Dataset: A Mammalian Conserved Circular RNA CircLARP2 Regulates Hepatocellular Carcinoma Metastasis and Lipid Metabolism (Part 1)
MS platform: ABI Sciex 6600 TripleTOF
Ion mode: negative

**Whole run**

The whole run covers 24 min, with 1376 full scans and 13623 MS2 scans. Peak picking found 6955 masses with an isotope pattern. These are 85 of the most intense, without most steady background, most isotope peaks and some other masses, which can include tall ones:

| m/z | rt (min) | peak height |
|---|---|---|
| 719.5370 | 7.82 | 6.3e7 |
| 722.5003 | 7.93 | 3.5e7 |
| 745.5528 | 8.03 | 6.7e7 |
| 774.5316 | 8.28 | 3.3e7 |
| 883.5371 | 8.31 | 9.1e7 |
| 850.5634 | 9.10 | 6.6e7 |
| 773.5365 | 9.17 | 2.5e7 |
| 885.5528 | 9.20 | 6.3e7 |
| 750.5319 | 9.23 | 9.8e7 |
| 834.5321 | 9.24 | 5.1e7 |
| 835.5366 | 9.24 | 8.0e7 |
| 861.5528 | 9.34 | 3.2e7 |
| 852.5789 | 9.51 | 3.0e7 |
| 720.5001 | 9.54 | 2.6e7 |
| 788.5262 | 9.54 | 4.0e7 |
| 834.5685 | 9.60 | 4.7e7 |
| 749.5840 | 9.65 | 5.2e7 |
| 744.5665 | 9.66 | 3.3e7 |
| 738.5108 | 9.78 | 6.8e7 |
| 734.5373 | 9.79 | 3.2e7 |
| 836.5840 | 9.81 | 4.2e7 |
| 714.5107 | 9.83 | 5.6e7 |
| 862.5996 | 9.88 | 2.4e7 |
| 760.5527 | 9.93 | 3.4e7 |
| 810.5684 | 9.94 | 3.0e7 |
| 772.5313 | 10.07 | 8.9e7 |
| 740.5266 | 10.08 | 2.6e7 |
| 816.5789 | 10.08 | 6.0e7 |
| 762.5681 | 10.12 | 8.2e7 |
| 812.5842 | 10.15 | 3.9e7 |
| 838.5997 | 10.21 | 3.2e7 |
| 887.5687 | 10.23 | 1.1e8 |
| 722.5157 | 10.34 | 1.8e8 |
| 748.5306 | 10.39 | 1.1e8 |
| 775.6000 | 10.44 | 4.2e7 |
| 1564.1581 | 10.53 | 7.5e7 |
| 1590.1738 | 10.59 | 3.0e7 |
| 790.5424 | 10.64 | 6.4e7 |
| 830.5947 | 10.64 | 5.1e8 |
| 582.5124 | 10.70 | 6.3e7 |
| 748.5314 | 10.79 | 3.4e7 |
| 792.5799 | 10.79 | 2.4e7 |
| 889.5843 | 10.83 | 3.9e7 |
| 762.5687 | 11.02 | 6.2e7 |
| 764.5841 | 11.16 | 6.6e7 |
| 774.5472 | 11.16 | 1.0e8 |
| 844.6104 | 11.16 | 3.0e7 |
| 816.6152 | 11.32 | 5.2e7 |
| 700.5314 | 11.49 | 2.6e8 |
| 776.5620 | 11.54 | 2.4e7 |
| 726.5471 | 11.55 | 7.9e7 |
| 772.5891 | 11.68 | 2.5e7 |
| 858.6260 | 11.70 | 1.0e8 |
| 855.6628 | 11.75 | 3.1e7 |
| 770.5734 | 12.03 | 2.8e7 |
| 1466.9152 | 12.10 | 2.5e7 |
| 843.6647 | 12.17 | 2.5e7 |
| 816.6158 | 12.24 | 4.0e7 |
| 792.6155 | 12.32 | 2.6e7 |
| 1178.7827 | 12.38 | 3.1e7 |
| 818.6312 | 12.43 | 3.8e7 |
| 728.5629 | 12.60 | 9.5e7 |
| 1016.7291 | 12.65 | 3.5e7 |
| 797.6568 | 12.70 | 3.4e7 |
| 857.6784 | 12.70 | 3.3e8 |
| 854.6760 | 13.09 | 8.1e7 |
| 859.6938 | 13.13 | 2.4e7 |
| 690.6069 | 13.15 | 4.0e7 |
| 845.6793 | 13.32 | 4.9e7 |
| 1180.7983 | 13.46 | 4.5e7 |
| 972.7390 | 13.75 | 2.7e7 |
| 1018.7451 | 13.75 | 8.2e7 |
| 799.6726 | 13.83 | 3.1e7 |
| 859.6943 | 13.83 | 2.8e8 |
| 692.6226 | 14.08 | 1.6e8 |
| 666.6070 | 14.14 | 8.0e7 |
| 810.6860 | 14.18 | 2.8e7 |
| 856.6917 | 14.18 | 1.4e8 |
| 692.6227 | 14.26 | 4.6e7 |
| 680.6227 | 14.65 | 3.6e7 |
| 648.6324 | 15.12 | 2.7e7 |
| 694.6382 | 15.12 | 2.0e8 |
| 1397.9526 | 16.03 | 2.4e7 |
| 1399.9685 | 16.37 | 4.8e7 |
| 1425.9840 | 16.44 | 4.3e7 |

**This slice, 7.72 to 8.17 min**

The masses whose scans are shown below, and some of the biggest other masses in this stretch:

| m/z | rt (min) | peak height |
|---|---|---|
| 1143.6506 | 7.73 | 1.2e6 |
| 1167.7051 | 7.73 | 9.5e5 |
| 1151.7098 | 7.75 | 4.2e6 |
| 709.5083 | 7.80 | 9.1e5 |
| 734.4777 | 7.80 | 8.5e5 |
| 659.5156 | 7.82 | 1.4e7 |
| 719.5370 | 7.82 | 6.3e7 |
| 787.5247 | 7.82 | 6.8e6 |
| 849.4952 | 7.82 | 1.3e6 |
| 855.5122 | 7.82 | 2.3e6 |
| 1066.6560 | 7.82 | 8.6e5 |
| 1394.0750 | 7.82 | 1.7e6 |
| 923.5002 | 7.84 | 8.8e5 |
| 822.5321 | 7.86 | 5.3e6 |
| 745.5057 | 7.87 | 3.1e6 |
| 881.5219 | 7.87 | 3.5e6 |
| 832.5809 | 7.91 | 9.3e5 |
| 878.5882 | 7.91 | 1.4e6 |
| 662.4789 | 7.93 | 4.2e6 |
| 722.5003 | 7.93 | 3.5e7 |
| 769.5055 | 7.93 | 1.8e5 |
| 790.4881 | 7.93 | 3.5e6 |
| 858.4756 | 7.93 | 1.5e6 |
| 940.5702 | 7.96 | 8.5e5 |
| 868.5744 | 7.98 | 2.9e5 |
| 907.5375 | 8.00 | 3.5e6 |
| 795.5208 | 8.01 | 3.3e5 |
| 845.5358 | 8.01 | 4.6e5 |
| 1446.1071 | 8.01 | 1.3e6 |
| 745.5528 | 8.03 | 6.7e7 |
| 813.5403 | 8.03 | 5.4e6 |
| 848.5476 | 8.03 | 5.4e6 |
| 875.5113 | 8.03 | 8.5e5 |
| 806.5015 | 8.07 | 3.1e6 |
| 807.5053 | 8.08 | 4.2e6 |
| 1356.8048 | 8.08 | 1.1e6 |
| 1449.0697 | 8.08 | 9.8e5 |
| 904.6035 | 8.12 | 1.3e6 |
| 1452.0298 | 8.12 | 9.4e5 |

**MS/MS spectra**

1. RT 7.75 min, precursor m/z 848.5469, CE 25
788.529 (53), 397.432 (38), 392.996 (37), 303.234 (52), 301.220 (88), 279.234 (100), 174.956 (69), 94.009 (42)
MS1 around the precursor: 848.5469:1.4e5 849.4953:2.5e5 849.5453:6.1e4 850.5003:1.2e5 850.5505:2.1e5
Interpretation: Fragments are those of a phosphatidylcholine. Mass fits PC 18:2_20:5, C46H78NO8P, as [M+HCOO]-.
Peaks:
- 303.234 C20H31O2-
- 279.234 C18H31O2-

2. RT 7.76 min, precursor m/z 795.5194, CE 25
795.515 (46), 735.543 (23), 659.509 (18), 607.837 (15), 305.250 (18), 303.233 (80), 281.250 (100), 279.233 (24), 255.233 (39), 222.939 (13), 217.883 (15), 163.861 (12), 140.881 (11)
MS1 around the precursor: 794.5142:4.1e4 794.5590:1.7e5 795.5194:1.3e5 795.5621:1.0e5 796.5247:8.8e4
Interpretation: Ion formula probably C44H76O10P-.
Peaks:
- 795.515 C44H76O10P- precursor
- 305.250 C20H33O2-
- 303.233 C20H31O2-
- 281.250 C18H33O2-
- 279.233 C18H31O2-
- 255.233 C16H31O2-

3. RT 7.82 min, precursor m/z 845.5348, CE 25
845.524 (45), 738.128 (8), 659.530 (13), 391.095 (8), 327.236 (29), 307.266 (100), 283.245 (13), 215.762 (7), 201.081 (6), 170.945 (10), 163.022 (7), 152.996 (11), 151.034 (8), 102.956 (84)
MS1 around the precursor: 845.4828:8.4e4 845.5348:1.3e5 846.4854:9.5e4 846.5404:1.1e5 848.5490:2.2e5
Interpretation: Lipid: PG 20:2_22:6 (C48H79O10P, [M-H]-).
Peaks:
- 307.266 C20H35O2-
- 283.245 C21H31-
- 152.996 C3H6O5P-

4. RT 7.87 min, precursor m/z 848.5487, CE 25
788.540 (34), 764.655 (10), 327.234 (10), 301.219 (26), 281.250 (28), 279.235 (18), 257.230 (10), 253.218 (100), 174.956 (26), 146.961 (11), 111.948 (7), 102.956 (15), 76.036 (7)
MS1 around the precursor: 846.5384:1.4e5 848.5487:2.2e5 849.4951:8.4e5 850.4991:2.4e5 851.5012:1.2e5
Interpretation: Ion C47H79NO10P-, likely [M+HCOO]- of C46H78NO8P; structure open. Estimated probability 0.93. Class: Glycerophospholipids.
Peaks:
- 788.540 C46H77O8P-•
- 327.234 C22H31O2-
- 301.219 C20H29O2-
- 281.250 C18H33O2-
- 253.218 C16H29O2-

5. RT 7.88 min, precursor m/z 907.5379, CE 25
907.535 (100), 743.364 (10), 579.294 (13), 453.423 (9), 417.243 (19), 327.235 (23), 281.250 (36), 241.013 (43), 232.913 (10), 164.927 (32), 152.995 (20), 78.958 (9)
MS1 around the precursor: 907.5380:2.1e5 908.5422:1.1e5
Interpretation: [M-H]- of PI 18:1_22:6, C49H81O13P (rule-based lipid annotation).
Peaks:
- 907.535 C49H80O13P- precursor
- 417.243 C21H38O6P-
- 281.250 C18H33O2-
- 241.013 C6H10O8P-
- 78.958 O3P-

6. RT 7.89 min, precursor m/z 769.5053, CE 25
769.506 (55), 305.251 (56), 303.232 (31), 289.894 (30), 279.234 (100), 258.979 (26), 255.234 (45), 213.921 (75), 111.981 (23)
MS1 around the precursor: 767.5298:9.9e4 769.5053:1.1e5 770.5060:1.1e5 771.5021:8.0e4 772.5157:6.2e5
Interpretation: Ion formula probably C42H74O10P-.

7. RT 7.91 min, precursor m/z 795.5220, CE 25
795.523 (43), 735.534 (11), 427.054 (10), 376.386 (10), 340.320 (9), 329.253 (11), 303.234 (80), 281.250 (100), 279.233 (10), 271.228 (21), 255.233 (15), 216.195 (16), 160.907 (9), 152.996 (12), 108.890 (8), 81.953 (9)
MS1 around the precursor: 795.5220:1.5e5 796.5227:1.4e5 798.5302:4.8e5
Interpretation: [M-H]- of PG 18:1_20:4, C44H77O10P (rule-based lipid annotation).
Peaks:
- 795.523 C44H76O10P- precursor
- 303.234 C20H31O2-
- 281.250 C18H33O2-
- 271.228 C16H31O3-
- 255.233 C16H31O2-
- 152.996 C3H6O5P-

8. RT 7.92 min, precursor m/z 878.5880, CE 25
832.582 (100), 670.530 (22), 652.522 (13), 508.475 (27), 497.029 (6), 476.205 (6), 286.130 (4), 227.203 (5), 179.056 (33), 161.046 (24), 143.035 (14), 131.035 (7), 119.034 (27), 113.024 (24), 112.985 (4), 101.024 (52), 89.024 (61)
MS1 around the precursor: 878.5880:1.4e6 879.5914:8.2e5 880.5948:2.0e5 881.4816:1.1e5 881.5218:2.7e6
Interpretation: Ion formula C45H84NO15-; adduct and structure open. Estimated probability 0.97. Class: Sphingolipids.
Peaks:
- 832.582 C44H82NO13-
- 670.530 C38H72NO8-
- 508.475 C32H62NO3-
- 286.130 C13H20NO6-
- 227.203 C14H27O2-
- 161.046 C6H9O5-
- 143.035 C6H7O4-
- 131.035 C5H7O4-
- 113.024 C5H5O3-

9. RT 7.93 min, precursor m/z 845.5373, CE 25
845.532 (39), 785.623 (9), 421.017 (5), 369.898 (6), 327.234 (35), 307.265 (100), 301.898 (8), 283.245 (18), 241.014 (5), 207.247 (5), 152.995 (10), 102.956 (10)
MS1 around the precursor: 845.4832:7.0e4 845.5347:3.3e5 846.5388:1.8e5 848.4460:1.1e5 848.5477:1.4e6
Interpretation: phosphatidylglycerol (or its isomer BMP); PG 20:2_22:6; C48H79O10P; [M-H]-. Double-bond positions are not determined.
Peaks:
- 845.532 C48H78O10P- precursor
- 327.234 C22H31O2-
- 307.265 C20H35O2-
- 283.245 C21H31-

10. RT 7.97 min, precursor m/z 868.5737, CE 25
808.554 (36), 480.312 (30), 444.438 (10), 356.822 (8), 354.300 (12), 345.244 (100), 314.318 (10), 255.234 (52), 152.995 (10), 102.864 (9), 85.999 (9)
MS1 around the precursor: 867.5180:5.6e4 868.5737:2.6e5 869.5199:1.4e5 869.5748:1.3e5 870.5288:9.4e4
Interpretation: Ion formula C47H83NO11P-; adduct and structure open. Estimated probability 0.92.
Peaks:
- 808.554 C45H79NO9P-
- 480.312 C23H47NO7P-
- 345.244 C22H33O3-
- 255.234 C16H31O2-

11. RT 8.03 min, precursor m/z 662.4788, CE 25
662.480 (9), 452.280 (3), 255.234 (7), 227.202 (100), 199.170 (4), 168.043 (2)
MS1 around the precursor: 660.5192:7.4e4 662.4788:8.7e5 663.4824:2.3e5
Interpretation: Ion formula C35H69NO8P-; adduct and structure open. Estimated probability 1.00.
Peaks:
- 662.480 C35H69NO8P- precursor
- 255.234 C16H31O2-
- 227.202 C14H27O2-
- 199.170 C12H23O2-

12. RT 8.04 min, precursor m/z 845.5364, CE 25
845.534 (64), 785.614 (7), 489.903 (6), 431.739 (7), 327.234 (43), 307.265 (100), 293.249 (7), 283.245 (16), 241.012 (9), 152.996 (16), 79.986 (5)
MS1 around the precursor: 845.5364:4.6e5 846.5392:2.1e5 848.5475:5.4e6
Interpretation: Fragments are those of a phosphatidylglycerol (or its isomer BMP). Mass fits PG 20:2_22:6, C48H79O10P, as [M-H]-.
Peaks:
- 845.534 C48H78O10P- precursor
- 327.234 C22H31O2-
- 307.265 C20H35O2-
- 293.249 C19H33O2-
- 283.245 C21H31-
- 241.012 C6H10O8P-
- 152.996 C3H6O5P-

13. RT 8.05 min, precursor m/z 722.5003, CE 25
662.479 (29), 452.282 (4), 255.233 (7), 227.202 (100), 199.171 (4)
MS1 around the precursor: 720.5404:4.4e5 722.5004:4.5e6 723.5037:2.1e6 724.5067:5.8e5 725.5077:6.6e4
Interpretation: The fragments point to phosphatidylcholine: PC 14:0_14:0, C36H72NO8P, [M+HCOO]-. Branching and the place of the chain on the backbone are not determined.
Peaks:
- 662.479 C35H69NO8P-
- 255.233 C16H31O2-
- 227.202 C14H27O2-
- 199.171 C12H23O2-

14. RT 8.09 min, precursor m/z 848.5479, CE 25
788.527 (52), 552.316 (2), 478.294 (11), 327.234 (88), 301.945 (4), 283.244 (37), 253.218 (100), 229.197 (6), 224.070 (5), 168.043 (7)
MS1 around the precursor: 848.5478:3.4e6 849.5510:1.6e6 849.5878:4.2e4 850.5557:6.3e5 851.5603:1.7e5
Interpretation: PC 16:1_22:6, C46H78NO8P, [M+HCOO]-; phosphatidylcholine by its class-specific fragments.
Peaks:
- 788.527 C45H75NO8P-
- 478.294 C23H45NO7P-
- 327.234 C22H31O2-
- 283.244 C21H31-
- 253.218 C16H29O2-
- 229.197 C17H25-
- 224.070 C7H15NO5P-
- 168.043 C4H11NO4P-

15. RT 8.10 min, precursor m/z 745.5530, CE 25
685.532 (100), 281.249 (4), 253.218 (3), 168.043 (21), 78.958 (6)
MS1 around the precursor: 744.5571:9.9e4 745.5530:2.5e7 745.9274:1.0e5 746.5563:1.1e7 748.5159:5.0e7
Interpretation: SM 34:2;O2, C39H77N2O6P, [M+HCOO]-; sphingomyelin by its class-specific fragments.
Peaks:
- 685.532 C38H74N2O6P-
- 168.043 C4H11NO4P-

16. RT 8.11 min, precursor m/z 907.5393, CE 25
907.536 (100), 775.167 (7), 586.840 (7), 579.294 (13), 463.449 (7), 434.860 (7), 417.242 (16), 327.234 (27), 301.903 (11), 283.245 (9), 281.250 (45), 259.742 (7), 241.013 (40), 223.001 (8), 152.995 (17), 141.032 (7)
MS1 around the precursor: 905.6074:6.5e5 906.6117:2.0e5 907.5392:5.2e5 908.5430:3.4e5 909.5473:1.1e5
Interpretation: phosphatidylinositol; PI 18:1_22:6; C49H81O13P; [M-H]-.
Peaks:
- 907.536 C49H80O13P- precursor
- 417.242 C21H38O6P-
- 327.234 C22H31O2-
- 283.245 C21H31-
- 281.250 C18H33O2-
- 241.013 C6H10O8P-
- 223.001 C6H8O7P-
- 141.032 C3H10O4P-

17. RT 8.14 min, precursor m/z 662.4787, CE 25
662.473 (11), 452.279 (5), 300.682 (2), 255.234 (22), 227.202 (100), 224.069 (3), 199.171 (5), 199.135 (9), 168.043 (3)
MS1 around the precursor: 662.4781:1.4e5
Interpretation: Comes out with scan 13, whose fragments include this mass, so it may be a piece formed before the scan. From this scan alone: Ion formula C35H69NO8P-; adduct and structure open. Estimated probability 1.00.
Peaks:
- 662.473 C35H69NO8P- precursor
- 452.279 C21H43NO7P-
- 255.234 C16H31O2-
- 227.202 C14H27O2-
- 199.171 C12H23O2-
- 199.135 C11H19O3-

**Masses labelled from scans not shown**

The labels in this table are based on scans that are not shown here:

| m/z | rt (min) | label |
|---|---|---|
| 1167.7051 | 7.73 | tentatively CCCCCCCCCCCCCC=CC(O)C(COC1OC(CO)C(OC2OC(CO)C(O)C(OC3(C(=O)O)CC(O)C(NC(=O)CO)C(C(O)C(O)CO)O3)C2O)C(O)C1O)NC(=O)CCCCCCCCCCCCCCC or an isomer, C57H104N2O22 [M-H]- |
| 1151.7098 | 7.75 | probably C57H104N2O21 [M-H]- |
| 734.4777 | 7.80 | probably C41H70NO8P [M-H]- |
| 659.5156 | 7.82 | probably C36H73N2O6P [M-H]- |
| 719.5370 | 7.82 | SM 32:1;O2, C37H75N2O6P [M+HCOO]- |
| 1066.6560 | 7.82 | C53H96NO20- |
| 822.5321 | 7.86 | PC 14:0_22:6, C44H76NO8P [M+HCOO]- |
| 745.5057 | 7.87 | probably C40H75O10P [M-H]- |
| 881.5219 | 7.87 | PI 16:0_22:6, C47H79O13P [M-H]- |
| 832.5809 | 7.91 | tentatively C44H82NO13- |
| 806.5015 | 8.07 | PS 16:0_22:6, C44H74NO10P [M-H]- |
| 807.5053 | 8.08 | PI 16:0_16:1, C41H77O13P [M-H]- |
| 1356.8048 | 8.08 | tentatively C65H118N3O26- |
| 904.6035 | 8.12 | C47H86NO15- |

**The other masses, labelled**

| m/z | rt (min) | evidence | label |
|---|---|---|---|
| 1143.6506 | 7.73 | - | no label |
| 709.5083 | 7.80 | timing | probably [M+Cl]- of the molecule that gives 719.5370 (SM 32:1;O2) |
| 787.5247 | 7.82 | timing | probably [M+HCOO+HCOONa]- of the molecule that gives 719.5370 (SM 32:1;O2) |
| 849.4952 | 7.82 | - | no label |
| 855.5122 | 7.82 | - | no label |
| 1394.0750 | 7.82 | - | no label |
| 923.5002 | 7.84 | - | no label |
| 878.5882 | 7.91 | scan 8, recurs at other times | C45H84NO15- (perhaps background, or a peak's tail) |
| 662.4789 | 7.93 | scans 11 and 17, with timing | C35H69NO8P-, probably an in-source fragment of the molecule that gives 722.5003 (PC 14:0_14:0) |
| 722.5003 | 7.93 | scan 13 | PC 14:0_14:0, C36H72NO8P [M+HCOO]- |
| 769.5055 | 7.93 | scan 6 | tentatively C42H74O10P- |
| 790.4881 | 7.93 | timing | probably [M+HCOO+HCOONa]- of the molecule that gives 722.5003 (PC 14:0_14:0) |
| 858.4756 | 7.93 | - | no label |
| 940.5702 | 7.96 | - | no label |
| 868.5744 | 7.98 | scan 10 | C47H83NO11P- |
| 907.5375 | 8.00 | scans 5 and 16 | PI 18:1_22:6, C49H81O13P [M-H]- |
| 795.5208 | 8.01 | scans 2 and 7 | PG 18:1_20:4 or its isomer BMP, C44H77O10P [M-H]- |
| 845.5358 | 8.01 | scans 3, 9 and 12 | PG 20:2_22:6 or its isomer BMP, C48H79O10P [M-H]- |
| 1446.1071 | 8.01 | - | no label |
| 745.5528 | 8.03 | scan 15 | SM 34:2;O2, C39H77N2O6P [M+HCOO]- |
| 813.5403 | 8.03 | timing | probably [M+HCOO+HCOONa]- of the molecule that gives 745.5528 (SM 34:2;O2) |
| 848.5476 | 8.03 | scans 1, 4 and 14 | PC 18:2_20:5, C46H78NO8P [M+HCOO]- |
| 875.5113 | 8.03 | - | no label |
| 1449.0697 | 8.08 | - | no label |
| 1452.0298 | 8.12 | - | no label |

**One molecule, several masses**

- At 7.82 min, 3 masses probably come from one molecule, SM 32:1;O2 (C37H75N2O6P): 719.5370 [M+HCOO]-, 709.5083 [M+Cl]- and 787.5247 [M+HCOO+HCOONa]-.
- At 7.93 min, 3 masses probably come from one molecule, PC 14:0_14:0 (C36H72NO8P): 722.5003 [M+HCOO]-, 790.4881 [M+HCOO+HCOONa]- and 662.4789 fragment.
- At 8.03 min, 2 masses probably come from one molecule, SM 34:2;O2 (C39H77N2O6P): 745.5528 [M+HCOO]- and 813.5403 [M+HCOO+HCOONa]-.